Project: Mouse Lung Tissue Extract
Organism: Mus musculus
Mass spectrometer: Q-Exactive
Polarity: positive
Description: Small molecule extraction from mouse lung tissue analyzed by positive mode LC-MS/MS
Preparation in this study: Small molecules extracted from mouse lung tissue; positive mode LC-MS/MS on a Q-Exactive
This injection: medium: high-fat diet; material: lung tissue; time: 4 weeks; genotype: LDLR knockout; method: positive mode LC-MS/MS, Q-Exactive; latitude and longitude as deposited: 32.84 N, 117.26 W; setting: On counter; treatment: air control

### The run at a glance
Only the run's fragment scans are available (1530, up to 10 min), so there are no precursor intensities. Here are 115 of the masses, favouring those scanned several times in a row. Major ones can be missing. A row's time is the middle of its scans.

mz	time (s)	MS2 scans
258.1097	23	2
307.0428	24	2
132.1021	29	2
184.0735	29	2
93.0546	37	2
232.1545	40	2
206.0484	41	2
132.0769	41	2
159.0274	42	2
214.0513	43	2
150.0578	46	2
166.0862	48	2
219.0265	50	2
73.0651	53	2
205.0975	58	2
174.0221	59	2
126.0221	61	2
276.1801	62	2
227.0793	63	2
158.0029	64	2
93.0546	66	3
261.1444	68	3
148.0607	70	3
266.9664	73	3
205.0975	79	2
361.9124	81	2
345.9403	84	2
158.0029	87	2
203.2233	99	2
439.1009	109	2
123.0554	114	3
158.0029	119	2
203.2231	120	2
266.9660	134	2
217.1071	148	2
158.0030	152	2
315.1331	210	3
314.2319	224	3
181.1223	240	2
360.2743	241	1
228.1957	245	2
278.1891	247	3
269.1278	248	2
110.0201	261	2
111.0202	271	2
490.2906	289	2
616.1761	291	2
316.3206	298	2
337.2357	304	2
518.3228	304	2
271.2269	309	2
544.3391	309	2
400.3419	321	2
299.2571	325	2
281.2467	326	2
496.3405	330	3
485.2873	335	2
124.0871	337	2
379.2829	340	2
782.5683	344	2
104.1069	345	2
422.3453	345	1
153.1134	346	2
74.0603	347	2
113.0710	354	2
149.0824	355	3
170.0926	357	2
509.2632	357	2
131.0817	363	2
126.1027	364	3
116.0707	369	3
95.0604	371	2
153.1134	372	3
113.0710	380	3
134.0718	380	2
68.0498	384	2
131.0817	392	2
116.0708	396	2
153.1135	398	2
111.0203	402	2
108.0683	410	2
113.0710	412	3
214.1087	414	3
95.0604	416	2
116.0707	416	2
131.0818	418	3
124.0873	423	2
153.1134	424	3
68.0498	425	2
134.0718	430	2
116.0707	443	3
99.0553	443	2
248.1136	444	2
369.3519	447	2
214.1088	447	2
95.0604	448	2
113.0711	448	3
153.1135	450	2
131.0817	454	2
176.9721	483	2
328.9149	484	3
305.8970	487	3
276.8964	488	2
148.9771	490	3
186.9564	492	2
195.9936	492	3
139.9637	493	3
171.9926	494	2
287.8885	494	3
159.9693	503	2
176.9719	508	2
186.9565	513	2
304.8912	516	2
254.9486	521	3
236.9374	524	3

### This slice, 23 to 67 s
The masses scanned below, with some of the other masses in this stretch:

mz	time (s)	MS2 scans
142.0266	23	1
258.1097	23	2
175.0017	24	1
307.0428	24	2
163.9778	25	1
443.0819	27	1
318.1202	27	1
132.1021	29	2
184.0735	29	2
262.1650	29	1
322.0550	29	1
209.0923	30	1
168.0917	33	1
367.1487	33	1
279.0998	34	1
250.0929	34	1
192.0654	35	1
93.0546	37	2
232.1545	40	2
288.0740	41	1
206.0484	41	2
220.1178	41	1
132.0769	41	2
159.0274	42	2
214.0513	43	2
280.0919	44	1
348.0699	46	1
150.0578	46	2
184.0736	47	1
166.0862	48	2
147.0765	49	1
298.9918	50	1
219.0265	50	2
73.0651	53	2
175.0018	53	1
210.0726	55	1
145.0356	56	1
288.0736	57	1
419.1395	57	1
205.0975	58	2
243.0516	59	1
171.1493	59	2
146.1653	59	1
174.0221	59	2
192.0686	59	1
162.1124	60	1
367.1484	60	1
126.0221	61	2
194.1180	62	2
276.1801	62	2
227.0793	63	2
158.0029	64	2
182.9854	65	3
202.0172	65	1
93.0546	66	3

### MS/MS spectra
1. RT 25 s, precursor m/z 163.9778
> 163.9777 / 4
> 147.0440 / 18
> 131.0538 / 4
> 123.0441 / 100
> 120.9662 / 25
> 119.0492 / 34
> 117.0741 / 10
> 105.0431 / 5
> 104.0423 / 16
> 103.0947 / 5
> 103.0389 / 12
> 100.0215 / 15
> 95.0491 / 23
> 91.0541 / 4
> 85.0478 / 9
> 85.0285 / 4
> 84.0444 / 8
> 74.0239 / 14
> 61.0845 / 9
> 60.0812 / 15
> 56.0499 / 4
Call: Not annotated.

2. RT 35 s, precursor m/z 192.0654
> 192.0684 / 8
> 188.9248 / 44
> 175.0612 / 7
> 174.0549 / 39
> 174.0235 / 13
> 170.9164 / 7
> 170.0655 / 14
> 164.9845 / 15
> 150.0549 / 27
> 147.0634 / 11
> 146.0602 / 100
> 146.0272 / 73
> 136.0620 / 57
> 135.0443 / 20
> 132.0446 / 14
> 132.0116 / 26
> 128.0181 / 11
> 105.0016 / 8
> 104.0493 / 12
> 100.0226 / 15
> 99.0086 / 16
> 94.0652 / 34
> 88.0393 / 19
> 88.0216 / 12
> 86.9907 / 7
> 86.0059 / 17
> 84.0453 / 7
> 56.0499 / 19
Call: Ion formula C10H10NO3+; adduct and structure open.

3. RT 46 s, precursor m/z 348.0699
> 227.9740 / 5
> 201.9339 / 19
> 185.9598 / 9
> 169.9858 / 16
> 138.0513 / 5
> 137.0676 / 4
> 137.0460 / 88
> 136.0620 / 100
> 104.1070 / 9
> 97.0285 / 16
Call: Likely adenosine 5'-monophosphate, Nc1ncnc2c1ncn2C1OC(COP(=O)(O)O)C(O)C1O (C10H14N5O7P, [M+H]+).
Candidates for C10H14N5O7P [M+H]+, with the chance of each:
adenosine 5'-monophosphate, Nc1ncnc2c1ncn2C1OC(COP(=O)(O)O)C(O)C1O (73%)
2'-Adenylic acid, Nc1ncnc2c1ncn2C1OC(CO)C(O)C1OP(=O)(O)O (4%)
3'-AMP, Nc1ncnc2c1ncn2C1OC(CO)C(OP(=O)(O)O)C1O (3%)
something else (20%)
Assigned peaks:
m/z 97.0285 C5H5O2+
m/z 136.0620 C5H6N5+ protonated adenine
m/z 137.0460 C5H5N4O+

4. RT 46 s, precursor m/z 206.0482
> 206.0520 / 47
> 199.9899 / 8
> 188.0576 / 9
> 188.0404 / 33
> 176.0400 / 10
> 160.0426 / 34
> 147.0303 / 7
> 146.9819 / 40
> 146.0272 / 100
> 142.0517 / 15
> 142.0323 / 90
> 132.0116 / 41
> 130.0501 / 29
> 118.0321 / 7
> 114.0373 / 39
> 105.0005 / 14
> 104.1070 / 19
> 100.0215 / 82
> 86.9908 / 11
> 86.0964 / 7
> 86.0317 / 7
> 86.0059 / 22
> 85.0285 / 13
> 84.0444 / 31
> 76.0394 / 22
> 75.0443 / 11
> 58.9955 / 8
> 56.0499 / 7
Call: Likely formula C7H11NO4S ([M+H]+, ion C7H12NO4S+). Likely class: Carboxylic acids and derivatives.
Candidates for C7H11NO4S [M+H]+, with the chance of each:
CC(C(=O)O)C1NC(C(=O)O)CS1 (in silico) (9%)
CC(=O)C(O)C1NC(C(=O)O)CS1 (in silico) (6%)
something else (85%)
Assigned peaks:
m/z 56.0499 C3H6N+
m/z 58.9955 C2H3S+
m/z 75.0443 C3H7O2+
m/z 76.0394 C2H6NO2+
m/z 84.0444 C4H6NO+
m/z 85.0285 C4H5O2+
m/z 86.0059 C3H4NS+
m/z 86.0964 C5H12N+
m/z 86.9908 C3H3OS+
m/z 100.0215 C4H6NS+
m/z 105.0005 C3H5O2S+
m/z 114.0373 C5H8NS+ (loss of C2H4O4)
m/z 118.0321 C4H8NOS+ (loss of C3H4O3)
m/z 130.0501 C5H8NO3+ (loss of C2H4OS)
m/z 132.0116 C4H6NO2S+ (loss of C3H6O2)
m/z 142.0323 C6H8NOS+ (loss of CH2O2 + H2O)
m/z 146.0272 C5H8NO2S+ (loss of C2H4O2)
m/z 160.0426 C6H10NO2S+ (loss of CH2O2)

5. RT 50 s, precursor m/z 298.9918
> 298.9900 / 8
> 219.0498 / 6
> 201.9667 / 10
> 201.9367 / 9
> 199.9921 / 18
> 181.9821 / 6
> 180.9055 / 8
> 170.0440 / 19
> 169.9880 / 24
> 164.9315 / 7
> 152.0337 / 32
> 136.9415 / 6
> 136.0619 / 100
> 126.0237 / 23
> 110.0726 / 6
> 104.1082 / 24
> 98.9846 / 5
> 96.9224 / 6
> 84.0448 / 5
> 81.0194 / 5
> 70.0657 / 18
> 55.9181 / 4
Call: Small ions: 84.0448 C4H6NO+, 70.0657 C4H8N+.

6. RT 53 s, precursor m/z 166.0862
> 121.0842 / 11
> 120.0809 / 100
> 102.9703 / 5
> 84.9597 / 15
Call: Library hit: Phenylalanine; C9H11NO2; [M+H]+; NC(Cc1ccccc1)C(=O)O. Stereochemistry is not determined.
Assigned peaks:
m/z 120.0809 C8H10N+ (loss of CH2O2)

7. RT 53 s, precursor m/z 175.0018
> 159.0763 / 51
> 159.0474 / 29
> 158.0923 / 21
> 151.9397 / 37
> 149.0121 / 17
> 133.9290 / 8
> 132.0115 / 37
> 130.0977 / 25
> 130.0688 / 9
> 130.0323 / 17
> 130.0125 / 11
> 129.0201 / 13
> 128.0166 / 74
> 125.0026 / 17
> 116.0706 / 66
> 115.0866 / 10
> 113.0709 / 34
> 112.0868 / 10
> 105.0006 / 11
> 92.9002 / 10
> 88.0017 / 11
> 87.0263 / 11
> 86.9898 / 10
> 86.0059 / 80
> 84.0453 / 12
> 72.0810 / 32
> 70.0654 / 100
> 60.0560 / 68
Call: Unknown.

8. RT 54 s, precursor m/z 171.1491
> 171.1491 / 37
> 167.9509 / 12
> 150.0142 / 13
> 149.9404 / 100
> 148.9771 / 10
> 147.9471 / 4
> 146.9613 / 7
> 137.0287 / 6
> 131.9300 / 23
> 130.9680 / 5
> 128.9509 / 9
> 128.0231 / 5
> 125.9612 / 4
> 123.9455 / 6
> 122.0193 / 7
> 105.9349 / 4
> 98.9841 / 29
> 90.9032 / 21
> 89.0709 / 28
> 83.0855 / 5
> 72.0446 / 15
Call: Tentative composition C9H19N2O+. Some main peaks are unassigned, so the spectrum may be mixed.

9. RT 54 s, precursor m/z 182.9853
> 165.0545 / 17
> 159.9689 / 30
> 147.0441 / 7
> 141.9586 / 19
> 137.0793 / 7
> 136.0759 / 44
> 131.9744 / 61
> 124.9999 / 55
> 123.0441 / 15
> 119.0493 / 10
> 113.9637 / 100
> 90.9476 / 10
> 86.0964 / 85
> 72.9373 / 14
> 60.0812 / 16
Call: Reads as iron adduct ion (FeC5H7N2O2+).

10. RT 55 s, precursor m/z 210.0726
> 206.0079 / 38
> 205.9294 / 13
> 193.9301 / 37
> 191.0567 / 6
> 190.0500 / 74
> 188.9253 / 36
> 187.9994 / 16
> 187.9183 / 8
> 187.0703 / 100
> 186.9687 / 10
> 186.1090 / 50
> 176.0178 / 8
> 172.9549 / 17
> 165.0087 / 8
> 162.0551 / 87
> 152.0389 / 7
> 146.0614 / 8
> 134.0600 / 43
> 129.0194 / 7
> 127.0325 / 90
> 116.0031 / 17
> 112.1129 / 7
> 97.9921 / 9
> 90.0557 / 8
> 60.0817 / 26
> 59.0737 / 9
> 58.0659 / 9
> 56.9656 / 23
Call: Small ions: 90.0557 C3H8NO2+, 58.0659 C3H8N+.

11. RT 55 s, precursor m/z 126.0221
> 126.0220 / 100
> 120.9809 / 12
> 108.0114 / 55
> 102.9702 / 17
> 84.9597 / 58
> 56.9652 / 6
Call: [M+H]+ of C2H7NO3S: Taurine, NCCS(=O)(=O)O.

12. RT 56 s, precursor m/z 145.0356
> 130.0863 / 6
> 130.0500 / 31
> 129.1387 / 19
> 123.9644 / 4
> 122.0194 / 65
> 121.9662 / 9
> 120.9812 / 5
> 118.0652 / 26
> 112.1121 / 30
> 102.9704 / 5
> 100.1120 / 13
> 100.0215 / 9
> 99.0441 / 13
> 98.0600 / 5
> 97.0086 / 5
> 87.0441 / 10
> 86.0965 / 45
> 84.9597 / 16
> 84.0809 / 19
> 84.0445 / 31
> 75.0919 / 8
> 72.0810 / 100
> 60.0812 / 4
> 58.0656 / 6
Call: Small ions: 87.0441 C4H7O2+, 84.0445 C4H6NO+.

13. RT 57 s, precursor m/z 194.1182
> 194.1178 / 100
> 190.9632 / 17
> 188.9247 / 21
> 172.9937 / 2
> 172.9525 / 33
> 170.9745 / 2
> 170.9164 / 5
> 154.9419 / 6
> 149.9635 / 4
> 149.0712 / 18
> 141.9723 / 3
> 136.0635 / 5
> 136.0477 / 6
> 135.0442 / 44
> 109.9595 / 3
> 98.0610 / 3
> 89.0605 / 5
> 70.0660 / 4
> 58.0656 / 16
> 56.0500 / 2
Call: Ion formula C11H16NO2+; adduct and structure open. This scan alone may not settle the call.

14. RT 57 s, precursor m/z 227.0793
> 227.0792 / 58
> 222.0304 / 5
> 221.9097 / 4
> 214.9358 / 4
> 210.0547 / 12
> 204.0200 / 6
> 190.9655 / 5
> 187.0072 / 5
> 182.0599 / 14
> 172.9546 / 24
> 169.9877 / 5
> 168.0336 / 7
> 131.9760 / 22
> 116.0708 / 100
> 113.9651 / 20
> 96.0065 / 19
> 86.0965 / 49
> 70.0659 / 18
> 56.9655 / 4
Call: Ion formula C11H12N2NaO2+; adduct and structure open. This ion alone may not settle the call.

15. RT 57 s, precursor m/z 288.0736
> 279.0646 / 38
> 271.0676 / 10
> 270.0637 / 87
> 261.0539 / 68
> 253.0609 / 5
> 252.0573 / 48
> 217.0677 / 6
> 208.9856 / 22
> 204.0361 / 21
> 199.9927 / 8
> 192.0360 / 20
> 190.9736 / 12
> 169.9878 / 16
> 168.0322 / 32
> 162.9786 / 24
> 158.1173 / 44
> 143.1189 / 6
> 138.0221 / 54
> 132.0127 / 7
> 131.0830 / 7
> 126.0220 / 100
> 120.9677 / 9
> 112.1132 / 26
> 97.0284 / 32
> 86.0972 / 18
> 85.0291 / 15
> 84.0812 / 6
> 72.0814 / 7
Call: Likely formula C8H17NO8S ([M+H]+, ion C8H18NO8S+).
Candidates for C8H17NO8S [M+H]+, with the chance of each:
O=S(=O)(O)CCNC1OC(CO)C(O)C(O)C1O (6%)
O=CC(NCCS(=O)(=O)O)C(O)C(O)C(O)CO (in silico) (4%)
O=C(CNCCS(=O)(=O)O)C(O)C(O)C(O)CO (4%)
O=S(=O)(O)CCNCC1(O)OC(CO)C(O)C1O (in silico) (3%)
something else (83%)
Assigned peaks:
m/z 72.0814 C4H10N+
m/z 84.0812 C5H10N+
m/z 85.0291 C4H5O2+
m/z 86.0972 C5H12N+
m/z 97.0284 C5H5O2+
m/z 112.1132 C7H14N+
m/z 126.0220 C2H8NO3S+
m/z 138.0221 C3H8NO3S+
m/z 158.1173 C8H16NO2+
m/z 168.0322 C4H10NO4S+
m/z 270.0637 C8H16NO7S+ (loss of H2O)

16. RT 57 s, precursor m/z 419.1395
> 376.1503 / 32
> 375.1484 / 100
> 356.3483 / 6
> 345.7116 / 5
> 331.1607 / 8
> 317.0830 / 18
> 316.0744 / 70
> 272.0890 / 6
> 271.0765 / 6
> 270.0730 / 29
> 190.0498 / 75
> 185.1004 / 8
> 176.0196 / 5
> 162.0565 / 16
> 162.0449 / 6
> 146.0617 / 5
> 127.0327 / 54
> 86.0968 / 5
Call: Mass differences fit CO2 to 375.1484. Small ions: 86.0968 C5H12N+.

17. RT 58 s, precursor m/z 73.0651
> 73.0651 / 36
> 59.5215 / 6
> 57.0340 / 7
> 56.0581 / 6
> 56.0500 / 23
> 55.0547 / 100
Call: Likely formula C4H8O ([M+H]+, ion C4H9O+). Likely class: Organooxygen compounds.
Candidates for C4H8O [M+H]+, with the chance of each:
2-methylpropanal, CC(C)C=O (29%)
Butanone, CCC(C)=O (16%)
Butanal, CCCC=O (14%)
something else (41%)
Assigned peaks:
m/z 55.0547 C4H7+ (loss of H2O)
m/z 57.0340 C3H5O+ (loss of CH4)
m/z 73.0651 precursor

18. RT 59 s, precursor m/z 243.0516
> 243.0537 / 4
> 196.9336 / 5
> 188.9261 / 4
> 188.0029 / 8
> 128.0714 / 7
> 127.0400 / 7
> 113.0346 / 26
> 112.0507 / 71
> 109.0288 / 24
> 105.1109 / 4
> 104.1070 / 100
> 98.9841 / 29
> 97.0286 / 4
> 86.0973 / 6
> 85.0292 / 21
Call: Small ions: 127.0400 C6H7O3+, 85.0292 C4H5O2+.

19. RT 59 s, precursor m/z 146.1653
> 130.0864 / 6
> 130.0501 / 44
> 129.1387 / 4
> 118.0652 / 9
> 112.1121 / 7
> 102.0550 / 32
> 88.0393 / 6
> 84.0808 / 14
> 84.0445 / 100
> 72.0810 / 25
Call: Ion formula C7H20N3+; adduct and structure open. Some main peaks are unassigned, so the spectrum may be mixed.

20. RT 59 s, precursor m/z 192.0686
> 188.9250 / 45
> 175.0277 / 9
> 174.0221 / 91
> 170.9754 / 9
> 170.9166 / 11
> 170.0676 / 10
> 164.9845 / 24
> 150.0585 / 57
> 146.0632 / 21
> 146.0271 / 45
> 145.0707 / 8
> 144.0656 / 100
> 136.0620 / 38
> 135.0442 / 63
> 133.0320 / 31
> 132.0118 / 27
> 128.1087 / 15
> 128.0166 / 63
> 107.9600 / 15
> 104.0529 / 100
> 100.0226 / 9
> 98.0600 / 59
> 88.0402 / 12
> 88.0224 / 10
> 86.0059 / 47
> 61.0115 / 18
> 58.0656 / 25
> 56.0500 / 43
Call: Putatively N-acetyl-dl-methionine (C7H13NO3S, [M+H]+): CSCCC(NC(C)=O)C(=O)O.
Assigned peaks:
m/z 56.0500 C3H6N+
m/z 58.0656 C3H8N+
m/z 61.0115 C2H5S+
m/z 86.0059 C3H4NS+
m/z 88.0224 C3H6NS+
m/z 88.0402 C3H6NO2+
m/z 98.0600 C5H8NO+ (loss of C2H6O2S)
m/z 100.0226 C4H6NS+ (loss of C3H8O3)
m/z 104.0529 C4H10NS+ (loss of C3H4O3)
m/z 128.0166 C5H6NOS+
m/z 132.0118 C4H6NO2S+ (loss of C3H8O)
m/z 133.0320 C5H9O2S+ (piece *C(CCSC)C(=O)O)
m/z 144.0656 C6H10NO3+ (loss of CH4S)
m/z 146.0271 C5H8NO2S+ (loss of C2H6O)
m/z 146.0632 C6H12NOS+ (loss of CH2O2)
m/z 150.0585 C5H12NO2S+ (loss of C2H2O)

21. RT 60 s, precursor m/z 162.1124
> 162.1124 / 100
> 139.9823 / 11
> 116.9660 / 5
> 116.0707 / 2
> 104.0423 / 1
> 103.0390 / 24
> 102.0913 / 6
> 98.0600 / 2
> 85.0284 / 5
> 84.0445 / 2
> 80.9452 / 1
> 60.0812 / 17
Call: Ion formula C7H16NO3+; adduct and structure open.
Assigned peaks:
m/z 60.0812 C3H10N+
m/z 84.0445 C4H6NO+
m/z 85.0284 C4H5O2+
m/z 98.0600 C5H8NO+
m/z 102.0913 C5H12NO+ (loss of C2H4O2)
m/z 103.0390 C4H7O3+ (loss of C3H9N)
m/z 116.0707 C5H10NO2+ (loss of C2H6O)
m/z 162.1124 precursor

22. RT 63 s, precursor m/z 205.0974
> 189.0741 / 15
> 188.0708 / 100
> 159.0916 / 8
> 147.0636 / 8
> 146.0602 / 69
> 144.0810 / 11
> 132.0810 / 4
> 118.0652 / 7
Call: Putatively Tryptophan (C11H12N2O2, [M+H]+): [nH]1cc(CC(N)C(=O)O)c2ccccc12 Ambiguous: O=C(O)CNCc1c[nH]c2ccccc12 fits too.
Assigned peaks:
m/z 118.0652 C8H8N+ (loss of C3H5NO2)
m/z 132.0810 C9H10N+ (loss of C2H3NO2)
m/z 144.0810 C10H10N+ (loss of CH3NO2)
m/z 146.0602 C9H8NO+ (loss of C2H5NO)
m/z 159.0916 C10H11N2+ (loss of CH2O2)
m/z 188.0708 C11H10NO2+ (loss of NH3)

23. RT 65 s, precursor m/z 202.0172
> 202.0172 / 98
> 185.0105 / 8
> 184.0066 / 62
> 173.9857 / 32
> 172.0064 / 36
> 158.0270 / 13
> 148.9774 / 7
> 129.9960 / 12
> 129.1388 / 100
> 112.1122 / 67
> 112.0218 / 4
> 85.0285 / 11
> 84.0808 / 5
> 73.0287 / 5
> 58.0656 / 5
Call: Tentative composition C7H8NO4S+.

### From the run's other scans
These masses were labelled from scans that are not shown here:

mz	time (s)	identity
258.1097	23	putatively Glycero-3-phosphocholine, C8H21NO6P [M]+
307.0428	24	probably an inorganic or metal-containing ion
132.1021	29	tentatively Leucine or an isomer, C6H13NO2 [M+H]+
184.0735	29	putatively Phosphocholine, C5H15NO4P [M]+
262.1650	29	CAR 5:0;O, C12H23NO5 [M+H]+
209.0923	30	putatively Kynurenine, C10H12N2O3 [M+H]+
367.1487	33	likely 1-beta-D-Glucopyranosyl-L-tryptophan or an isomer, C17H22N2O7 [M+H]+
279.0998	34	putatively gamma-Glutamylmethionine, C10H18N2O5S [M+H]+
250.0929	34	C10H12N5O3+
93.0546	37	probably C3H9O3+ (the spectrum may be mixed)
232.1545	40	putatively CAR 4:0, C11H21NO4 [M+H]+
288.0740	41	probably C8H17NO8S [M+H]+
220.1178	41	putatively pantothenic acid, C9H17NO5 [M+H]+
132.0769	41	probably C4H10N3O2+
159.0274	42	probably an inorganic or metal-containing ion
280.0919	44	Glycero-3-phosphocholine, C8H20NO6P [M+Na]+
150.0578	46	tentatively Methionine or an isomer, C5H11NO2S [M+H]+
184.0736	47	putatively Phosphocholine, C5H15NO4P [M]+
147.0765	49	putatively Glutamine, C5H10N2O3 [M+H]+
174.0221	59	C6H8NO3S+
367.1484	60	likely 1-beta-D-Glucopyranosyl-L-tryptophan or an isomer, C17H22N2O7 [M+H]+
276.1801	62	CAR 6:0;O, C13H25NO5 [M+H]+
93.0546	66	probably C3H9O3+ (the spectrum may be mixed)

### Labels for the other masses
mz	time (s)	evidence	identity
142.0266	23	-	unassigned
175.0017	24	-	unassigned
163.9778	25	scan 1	unassigned
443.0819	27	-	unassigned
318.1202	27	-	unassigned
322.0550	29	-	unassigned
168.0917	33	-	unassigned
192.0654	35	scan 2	probably C10H10NO3+
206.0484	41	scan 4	probably C7H11NO4S [M+H]+
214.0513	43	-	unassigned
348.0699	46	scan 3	likely adenosine 5'-monophosphate, C10H14N5O7P [M+H]+
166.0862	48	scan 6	putatively Phenylalanine, C9H11NO2 [M+H]+
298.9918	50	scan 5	unassigned
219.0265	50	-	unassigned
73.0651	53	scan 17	probably C4H8O [M+H]+
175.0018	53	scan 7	unassigned
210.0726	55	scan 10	unassigned
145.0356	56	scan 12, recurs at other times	unassigned (perhaps background, or a peak's tail)
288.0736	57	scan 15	probably C8H17NO8S [M+H]+
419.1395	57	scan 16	unassigned
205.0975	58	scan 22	putatively Tryptophan or an isomer, C11H12N2O2 [M+H]+
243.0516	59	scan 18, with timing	probably [M+K]+ of the molecule that gives 205.0975 (putatively Tryptophan or an isomer)
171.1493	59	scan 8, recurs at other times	tentatively C9H19N2O+ (the spectrum may be mixed) (perhaps background, or a peak's tail)
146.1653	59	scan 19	probably C7H20N3+ (the spectrum may be mixed)
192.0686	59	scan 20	putatively N-acetyl-dl-methionine, C7H13NO3S [M+H]+
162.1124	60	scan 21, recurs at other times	C7H16NO3+ (perhaps background, or a peak's tail)
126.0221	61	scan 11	likely Taurine, C2H7NO3S [M+H]+
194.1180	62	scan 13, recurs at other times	probably C11H16NO2+ (perhaps background, or a peak's tail)
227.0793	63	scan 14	probably C11H12N2NaO2+
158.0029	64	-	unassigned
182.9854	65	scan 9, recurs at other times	probably an iron adduct ion (perhaps background, or a peak's tail)
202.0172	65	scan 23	tentatively C7H8NO4S+

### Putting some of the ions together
- At 58 s, 2 masses probably come from one molecule, putatively Tryptophan or an isomer (C11H12N2O2): 205.0975 [M+H]+ and 243.0516 [M+K]+.